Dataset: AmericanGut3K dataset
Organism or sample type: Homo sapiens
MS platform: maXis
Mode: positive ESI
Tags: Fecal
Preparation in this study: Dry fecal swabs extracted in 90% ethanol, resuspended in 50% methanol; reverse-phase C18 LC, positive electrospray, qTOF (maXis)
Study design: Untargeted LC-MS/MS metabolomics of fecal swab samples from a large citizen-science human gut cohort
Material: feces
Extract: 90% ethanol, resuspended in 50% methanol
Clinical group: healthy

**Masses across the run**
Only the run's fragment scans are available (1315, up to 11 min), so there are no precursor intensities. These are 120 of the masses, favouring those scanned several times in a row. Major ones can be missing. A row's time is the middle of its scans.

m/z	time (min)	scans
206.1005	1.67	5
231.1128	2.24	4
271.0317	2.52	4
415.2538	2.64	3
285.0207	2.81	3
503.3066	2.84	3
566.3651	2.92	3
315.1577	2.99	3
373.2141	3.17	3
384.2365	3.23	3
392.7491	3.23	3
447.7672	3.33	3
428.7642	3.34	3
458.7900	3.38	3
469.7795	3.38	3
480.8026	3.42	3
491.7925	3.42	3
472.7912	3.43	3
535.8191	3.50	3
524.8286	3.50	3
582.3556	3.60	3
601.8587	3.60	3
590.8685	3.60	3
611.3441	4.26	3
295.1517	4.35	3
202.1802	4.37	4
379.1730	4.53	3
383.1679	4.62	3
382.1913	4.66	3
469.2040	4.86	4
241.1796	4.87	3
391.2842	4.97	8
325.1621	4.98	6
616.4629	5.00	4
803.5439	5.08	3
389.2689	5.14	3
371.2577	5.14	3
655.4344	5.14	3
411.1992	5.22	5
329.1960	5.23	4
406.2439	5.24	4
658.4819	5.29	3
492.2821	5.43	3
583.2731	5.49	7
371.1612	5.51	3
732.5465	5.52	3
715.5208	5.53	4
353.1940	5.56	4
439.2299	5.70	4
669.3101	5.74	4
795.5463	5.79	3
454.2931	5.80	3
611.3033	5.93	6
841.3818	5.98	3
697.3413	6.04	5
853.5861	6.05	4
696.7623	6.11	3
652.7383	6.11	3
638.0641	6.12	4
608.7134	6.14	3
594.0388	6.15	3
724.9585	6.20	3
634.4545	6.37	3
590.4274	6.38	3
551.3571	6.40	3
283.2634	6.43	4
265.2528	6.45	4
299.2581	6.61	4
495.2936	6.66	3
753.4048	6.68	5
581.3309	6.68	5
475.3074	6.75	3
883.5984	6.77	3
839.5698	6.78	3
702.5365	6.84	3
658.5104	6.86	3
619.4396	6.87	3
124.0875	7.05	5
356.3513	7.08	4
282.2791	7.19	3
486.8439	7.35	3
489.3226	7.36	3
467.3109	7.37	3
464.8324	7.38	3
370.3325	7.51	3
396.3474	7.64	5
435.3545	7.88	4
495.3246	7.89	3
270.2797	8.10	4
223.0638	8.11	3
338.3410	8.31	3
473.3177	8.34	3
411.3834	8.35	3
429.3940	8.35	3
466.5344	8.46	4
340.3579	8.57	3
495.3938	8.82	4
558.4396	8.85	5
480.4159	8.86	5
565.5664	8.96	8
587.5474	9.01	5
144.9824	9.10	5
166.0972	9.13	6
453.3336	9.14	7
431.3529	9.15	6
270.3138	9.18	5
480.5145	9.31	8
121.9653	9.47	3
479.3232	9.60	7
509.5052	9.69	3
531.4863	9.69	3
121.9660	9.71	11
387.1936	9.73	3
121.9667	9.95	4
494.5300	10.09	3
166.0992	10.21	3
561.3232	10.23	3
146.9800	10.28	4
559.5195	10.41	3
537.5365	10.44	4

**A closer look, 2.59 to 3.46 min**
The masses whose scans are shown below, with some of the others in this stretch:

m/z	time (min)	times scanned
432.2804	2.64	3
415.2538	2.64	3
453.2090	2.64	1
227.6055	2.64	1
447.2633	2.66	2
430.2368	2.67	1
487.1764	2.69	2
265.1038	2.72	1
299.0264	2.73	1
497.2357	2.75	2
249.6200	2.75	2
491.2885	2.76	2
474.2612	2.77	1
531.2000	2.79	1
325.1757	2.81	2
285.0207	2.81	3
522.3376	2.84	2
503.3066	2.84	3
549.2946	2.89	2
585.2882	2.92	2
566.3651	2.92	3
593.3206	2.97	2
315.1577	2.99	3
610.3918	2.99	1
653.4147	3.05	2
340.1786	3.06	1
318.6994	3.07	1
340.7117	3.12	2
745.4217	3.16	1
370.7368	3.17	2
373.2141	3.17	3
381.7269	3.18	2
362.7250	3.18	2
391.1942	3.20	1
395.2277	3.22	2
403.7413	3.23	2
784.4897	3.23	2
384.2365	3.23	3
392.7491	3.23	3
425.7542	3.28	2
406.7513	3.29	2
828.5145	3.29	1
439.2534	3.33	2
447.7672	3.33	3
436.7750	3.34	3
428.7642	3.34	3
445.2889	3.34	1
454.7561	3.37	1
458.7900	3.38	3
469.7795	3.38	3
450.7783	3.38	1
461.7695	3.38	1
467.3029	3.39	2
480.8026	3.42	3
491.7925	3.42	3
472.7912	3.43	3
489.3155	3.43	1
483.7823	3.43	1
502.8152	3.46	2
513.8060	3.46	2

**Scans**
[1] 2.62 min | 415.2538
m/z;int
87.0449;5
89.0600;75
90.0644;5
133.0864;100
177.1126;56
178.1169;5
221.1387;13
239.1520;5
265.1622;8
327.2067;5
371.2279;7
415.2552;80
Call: Level 2: Nonaethylene glycol | C18H38O10 | [M+H]+ | OCCOCCOCCOCCOCCOCCOCCOCCOCCO. (Organooxygen compounds).
Peaks:
- 415.2552 precursor
- 371.2279 C16H35O9+ (loss of C2H4O)
- 221.1387 C10H21O5+ from *CCOCCOCCOCCOCCO
- 177.1126 C8H17O4+ from *CCOCCOCCOCCO
- 133.0864 C6H13O3+ from *CCOCCOCCO
- 89.0600 C4H9O2+ from *CCOCCO
- 87.0449 C4H7O2+

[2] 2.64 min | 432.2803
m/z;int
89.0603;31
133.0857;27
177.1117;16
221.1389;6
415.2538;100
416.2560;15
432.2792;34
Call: Elutes with scan 1, and the two masses fit one molecule, C18H38O10, as [M+H]+ there and [M+NH4]+ here. [M+NH4]+ of C18H38O10, probably Nonaethylene glycol, OCCOCCOCCOCCOCCOCCOCCOCCOCCO. (p = 0.87). Likely class: Organooxygen compounds.
Peaks:
- 432.2792 precursor
- 415.2538 C18H39O10+ (loss of NH3)
- 221.1389 C10H21O5+ from *CCOCCOCCOCCOCCO
- 177.1117 C8H17O4+ from *CCOCCOCCOCCO
- 133.0857 C6H13O3+ from *CCOCCOCCO
- 89.0603 C4H9O2+ from *CCOCCO
Structure candidates for C18H38O10 [M+NH4]+, most likely first:
- Nonaethylene glycol, OCCOCCOCCOCCOCCOCCOCCOCCOCCO: 87%
- something else: 13%

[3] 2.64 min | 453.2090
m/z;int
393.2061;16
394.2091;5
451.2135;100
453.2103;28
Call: Appears at about the same time as scan 1, and the two masses fit one molecule, C18H38O10, as [M+H]+ there and [M+K]+ here. That would make the ion C18H38KO10+.

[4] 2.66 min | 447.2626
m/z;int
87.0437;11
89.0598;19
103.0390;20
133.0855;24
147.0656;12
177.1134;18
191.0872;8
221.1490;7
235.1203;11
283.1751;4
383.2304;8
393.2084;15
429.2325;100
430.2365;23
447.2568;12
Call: Fragments with one fitting formula: 103.0390 C4H7O3+, 89.0598 C4H9O2+, 87.0437 C4H7O2+.

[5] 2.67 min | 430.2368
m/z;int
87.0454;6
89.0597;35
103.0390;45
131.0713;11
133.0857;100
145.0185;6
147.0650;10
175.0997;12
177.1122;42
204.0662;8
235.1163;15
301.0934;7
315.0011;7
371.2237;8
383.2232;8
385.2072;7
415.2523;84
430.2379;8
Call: Fragments with one fitting formula: 131.0713 C6H11O3+, 103.0390 C4H7O3+, 89.0597 C4H9O2+.

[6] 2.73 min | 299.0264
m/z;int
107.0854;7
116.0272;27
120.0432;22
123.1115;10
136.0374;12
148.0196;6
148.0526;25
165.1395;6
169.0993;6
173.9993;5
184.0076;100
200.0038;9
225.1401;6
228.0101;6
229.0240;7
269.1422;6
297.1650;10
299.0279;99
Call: Likely formula C10H10N4O3S2 ([M+H]+, ion C10H11N4O3S2+).

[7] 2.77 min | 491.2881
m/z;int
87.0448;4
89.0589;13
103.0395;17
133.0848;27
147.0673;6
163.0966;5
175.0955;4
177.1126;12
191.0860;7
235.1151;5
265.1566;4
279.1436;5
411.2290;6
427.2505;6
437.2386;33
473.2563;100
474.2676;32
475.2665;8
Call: Fragments with one fitting formula: 103.0395 C4H7O3+, 89.0589 C4H9O2+.

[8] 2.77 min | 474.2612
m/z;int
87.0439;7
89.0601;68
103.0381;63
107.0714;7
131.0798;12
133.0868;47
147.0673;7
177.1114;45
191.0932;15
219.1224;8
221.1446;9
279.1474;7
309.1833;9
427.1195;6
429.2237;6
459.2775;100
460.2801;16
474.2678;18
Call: Fragments with one fitting formula: 133.0868 C6H13O3+, 107.0714 C4H11O3+, 103.0381 C4H7O3+, 89.0601 C4H9O2+, 87.0439 C4H7O2+.

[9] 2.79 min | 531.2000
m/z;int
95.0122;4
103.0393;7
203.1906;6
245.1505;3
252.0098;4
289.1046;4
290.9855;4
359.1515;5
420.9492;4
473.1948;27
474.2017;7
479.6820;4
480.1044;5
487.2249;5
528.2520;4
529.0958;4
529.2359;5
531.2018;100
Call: Best ion formula, uncertain: C29H32NaO8+.

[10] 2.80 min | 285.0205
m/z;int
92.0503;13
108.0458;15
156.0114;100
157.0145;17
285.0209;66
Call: [M+H]+ of C10H9ClN4O2S; probably Sulfachloropyridazine, Nc1ccc(S(=O)(=O)Nc2ccc(Cl)nn2)cc1 or a near isomer. (p = 0.82). Likely class: Benzene and substituted derivatives. A better scan would help confirm this.
Peaks:
- 285.0209 precursor
- 156.0114 C6H6NO2S+
- 92.0503 C6H6N+

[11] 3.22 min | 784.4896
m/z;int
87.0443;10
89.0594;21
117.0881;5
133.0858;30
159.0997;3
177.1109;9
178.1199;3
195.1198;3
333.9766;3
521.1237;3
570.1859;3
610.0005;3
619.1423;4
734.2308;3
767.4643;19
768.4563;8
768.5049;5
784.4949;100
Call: Best ion formula, uncertain: C34H74NO18+. (p = 0.75).
Peaks:
- 784.4949 precursor
- 768.4563 C33H70NO18+ (loss of CH4)
- 767.4643 C34H71O18+ (loss of NH3)
- 133.0858 C6H13O3+
- 89.0594 C4H9O2+
- 87.0443 C4H7O2+

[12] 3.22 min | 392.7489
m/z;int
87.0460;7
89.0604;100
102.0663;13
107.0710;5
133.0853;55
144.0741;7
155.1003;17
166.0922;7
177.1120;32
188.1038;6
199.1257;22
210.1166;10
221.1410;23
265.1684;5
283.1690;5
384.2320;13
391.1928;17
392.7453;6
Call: Fragments with one fitting formula: 107.0710 C4H11O3+, 89.0604 C4H9O2+.

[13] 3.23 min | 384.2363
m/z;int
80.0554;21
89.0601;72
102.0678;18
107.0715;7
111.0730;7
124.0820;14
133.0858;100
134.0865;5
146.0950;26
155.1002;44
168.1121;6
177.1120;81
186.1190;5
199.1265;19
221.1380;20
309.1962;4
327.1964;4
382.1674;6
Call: Best ion formula, uncertain: C20H34NO6+. A better scan would help confirm this. (p = 0.84).
Peaks:
- 221.1380 C10H21O5+
- 177.1120 C8H17O4+
- 133.0858 C6H13O3+
- 89.0601 C4H9O2+

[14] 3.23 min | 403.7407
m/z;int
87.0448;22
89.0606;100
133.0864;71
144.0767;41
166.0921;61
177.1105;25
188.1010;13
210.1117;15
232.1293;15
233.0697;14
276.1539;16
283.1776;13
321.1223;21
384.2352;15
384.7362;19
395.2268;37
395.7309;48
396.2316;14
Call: Fragments with one fitting formula: 133.0864 C6H13O3+, 89.0606 C4H9O2+, 87.0448 C4H7O2+.

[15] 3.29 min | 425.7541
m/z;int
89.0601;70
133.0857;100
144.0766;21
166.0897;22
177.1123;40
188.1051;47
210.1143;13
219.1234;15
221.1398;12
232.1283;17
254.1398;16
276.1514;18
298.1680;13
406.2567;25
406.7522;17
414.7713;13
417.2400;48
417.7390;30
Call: Fragments with one fitting formula: 89.0601 C4H9O2+.

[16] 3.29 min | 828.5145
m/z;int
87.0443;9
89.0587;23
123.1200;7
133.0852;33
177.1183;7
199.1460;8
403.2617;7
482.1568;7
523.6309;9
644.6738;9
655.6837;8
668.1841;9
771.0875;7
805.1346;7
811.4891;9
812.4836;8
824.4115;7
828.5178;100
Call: Best ion formula, uncertain: C36H78NO19+.

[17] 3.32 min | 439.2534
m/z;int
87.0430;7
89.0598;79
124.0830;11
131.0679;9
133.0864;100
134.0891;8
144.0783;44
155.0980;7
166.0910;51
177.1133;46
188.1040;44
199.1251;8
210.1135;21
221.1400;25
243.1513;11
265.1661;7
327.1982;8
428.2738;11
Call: Fragments with one fitting formula: 133.0864 C6H13O3+, 89.0598 C4H9O2+.

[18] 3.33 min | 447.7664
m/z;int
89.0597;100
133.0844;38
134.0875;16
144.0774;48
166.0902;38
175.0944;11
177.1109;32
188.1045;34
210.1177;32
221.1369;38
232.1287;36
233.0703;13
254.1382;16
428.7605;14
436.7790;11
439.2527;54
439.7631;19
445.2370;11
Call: Fragments with one fitting formula: 89.0597 C4H9O2+.

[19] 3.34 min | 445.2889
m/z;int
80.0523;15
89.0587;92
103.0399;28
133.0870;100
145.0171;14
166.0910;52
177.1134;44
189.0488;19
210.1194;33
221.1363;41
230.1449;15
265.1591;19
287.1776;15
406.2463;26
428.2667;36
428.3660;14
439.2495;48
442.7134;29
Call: Fragments with one fitting formula: 133.0870 C6H13O3+, 103.0399 C4H7O3+.

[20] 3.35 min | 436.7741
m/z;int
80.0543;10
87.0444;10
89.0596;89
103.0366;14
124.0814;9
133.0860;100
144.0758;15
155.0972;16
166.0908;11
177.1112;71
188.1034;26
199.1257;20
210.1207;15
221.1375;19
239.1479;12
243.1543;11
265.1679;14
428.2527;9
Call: Fragments with one fitting formula: 144.0758 C5H10N3O2+, 89.0596 C4H9O2+, 87.0444 C4H7O2+.

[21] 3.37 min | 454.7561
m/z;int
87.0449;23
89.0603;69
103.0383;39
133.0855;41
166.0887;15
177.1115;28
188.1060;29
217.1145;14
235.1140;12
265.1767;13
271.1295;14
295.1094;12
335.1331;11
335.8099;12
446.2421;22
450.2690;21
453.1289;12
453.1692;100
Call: Fragments with one fitting formula: 103.0383 C4H7O3+, 89.0603 C4H9O2+, 87.0449 C4H7O2+.

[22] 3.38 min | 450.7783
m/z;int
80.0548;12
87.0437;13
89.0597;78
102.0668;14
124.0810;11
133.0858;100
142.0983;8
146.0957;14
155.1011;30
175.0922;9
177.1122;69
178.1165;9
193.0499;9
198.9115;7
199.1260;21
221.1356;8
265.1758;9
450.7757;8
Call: Fragments with one fitting formula: 146.0957 C10H12N+, 89.0597 C4H9O2+, 87.0437 C4H7O2+.

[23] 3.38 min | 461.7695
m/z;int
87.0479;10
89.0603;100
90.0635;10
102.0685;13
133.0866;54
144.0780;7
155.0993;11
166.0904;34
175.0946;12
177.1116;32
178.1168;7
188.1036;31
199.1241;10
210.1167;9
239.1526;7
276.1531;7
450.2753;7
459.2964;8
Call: Fragments with one fitting formula: 133.0866 C6H13O3+, 89.0603 C4H9O2+.

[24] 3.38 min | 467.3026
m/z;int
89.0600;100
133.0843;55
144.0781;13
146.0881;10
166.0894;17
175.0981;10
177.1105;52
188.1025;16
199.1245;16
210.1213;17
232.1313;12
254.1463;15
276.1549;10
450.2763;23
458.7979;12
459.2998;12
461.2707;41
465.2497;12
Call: Best ion formula, uncertain: C26H43O7+. A better scan would help confirm this.

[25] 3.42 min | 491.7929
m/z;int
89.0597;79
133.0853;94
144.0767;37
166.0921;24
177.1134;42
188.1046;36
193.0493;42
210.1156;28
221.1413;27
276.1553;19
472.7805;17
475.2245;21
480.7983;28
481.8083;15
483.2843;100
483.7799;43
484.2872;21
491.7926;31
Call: Fragments with one fitting formula: 89.0597 C4H9O2+.

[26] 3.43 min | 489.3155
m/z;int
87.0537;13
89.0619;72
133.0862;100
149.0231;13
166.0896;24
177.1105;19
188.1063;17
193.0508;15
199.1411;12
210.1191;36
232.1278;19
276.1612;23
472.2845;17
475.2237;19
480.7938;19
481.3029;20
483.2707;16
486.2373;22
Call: Fragments with one fitting formula: 133.0862 C6H13O3+.

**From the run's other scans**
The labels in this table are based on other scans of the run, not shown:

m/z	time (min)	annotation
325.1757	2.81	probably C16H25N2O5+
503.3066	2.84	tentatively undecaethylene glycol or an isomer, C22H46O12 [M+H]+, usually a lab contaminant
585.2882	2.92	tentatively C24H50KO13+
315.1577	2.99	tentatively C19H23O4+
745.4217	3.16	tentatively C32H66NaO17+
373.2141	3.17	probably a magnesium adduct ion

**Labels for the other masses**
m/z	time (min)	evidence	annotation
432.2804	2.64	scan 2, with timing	probably [M+NH4]+ of the molecule that gives 415.2538 (putatively Nonaethylene glycol), usually a lab contaminant
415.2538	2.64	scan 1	putatively Nonaethylene glycol, C18H38O10 [M+H]+, usually a lab contaminant
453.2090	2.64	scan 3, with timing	probably [M+K]+ of the molecule that gives 415.2538 (putatively Nonaethylene glycol), usually a lab contaminant
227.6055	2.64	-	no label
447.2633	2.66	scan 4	no label
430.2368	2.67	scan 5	no label
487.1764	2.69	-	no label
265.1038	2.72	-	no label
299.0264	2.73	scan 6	probably C10H10N4O3S2 [M+H]+
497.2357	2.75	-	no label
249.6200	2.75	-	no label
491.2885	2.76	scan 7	no label
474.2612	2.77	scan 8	no label
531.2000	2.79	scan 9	tentatively C29H32NaO8+
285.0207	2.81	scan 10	likely Sulfachloropyridazine or an isomer, C10H9ClN4O2S [M+H]+, often an added standard
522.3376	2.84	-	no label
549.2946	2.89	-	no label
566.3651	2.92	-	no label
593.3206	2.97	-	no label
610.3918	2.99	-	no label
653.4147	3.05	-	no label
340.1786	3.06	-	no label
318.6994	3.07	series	likely a PEG-type polymer or detergent, one of a series with steps of C2H4O
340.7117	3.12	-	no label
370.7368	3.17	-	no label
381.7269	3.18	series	likely a PEG-type polymer or detergent, one of a series with steps of C2H4O
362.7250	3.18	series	likely a PEG-type polymer or detergent, one of a series with steps of C2H4O
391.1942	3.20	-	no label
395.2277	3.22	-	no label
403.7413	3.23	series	likely a PEG-type polymer or detergent, one of a series with steps of C2H4O
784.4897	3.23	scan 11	tentatively C34H74NO18+
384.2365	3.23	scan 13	tentatively C20H34NO6+
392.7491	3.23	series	likely a PEG-type polymer or detergent, one of a series with steps of C2H4O
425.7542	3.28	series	likely a PEG-type polymer or detergent, one of a series with steps of C2H4O
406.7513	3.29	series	likely a PEG-type polymer or detergent, one of a series with steps of C2H4O
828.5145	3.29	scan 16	tentatively C36H78NO19+
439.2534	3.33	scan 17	no label
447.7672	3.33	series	likely a PEG-type polymer or detergent, one of a series with steps of C2H4O
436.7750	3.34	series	likely a PEG-type polymer or detergent, one of a series with steps of C2H4O
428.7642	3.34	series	likely a PEG-type polymer or detergent, one of a series with steps of C2H4O
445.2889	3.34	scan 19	no label
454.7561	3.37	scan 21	no label
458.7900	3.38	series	likely a PEG-type polymer or detergent, one of a series with steps of C2H4O
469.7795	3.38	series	likely a PEG-type polymer or detergent, one of a series with steps of C2H4O
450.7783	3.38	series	likely a PEG-type polymer or detergent, one of a series with steps of C2H4O
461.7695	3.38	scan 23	no label
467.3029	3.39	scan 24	tentatively C26H43O7+, in a PEG-type series, so probably a contaminant
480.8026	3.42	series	likely a PEG-type polymer or detergent, one of a series with steps of C2H4O
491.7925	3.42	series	likely a PEG-type polymer or detergent, one of a series with steps of C2H4O
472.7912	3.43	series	likely a PEG-type polymer or detergent, one of a series with steps of C2H4O
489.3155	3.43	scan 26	no label
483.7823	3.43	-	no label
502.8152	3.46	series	likely a PEG-type polymer or detergent, one of a series with steps of C2H4O
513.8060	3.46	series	likely a PEG-type polymer or detergent, one of a series with steps of C2H4O

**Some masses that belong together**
- At 2.64 min, 3 masses probably come from one molecule, putatively Nonaethylene glycol (C18H38O10), usually a lab contaminant: 415.2538 [M+H]+, 432.2804 [M+NH4]+ and 453.2090 [M+K]+.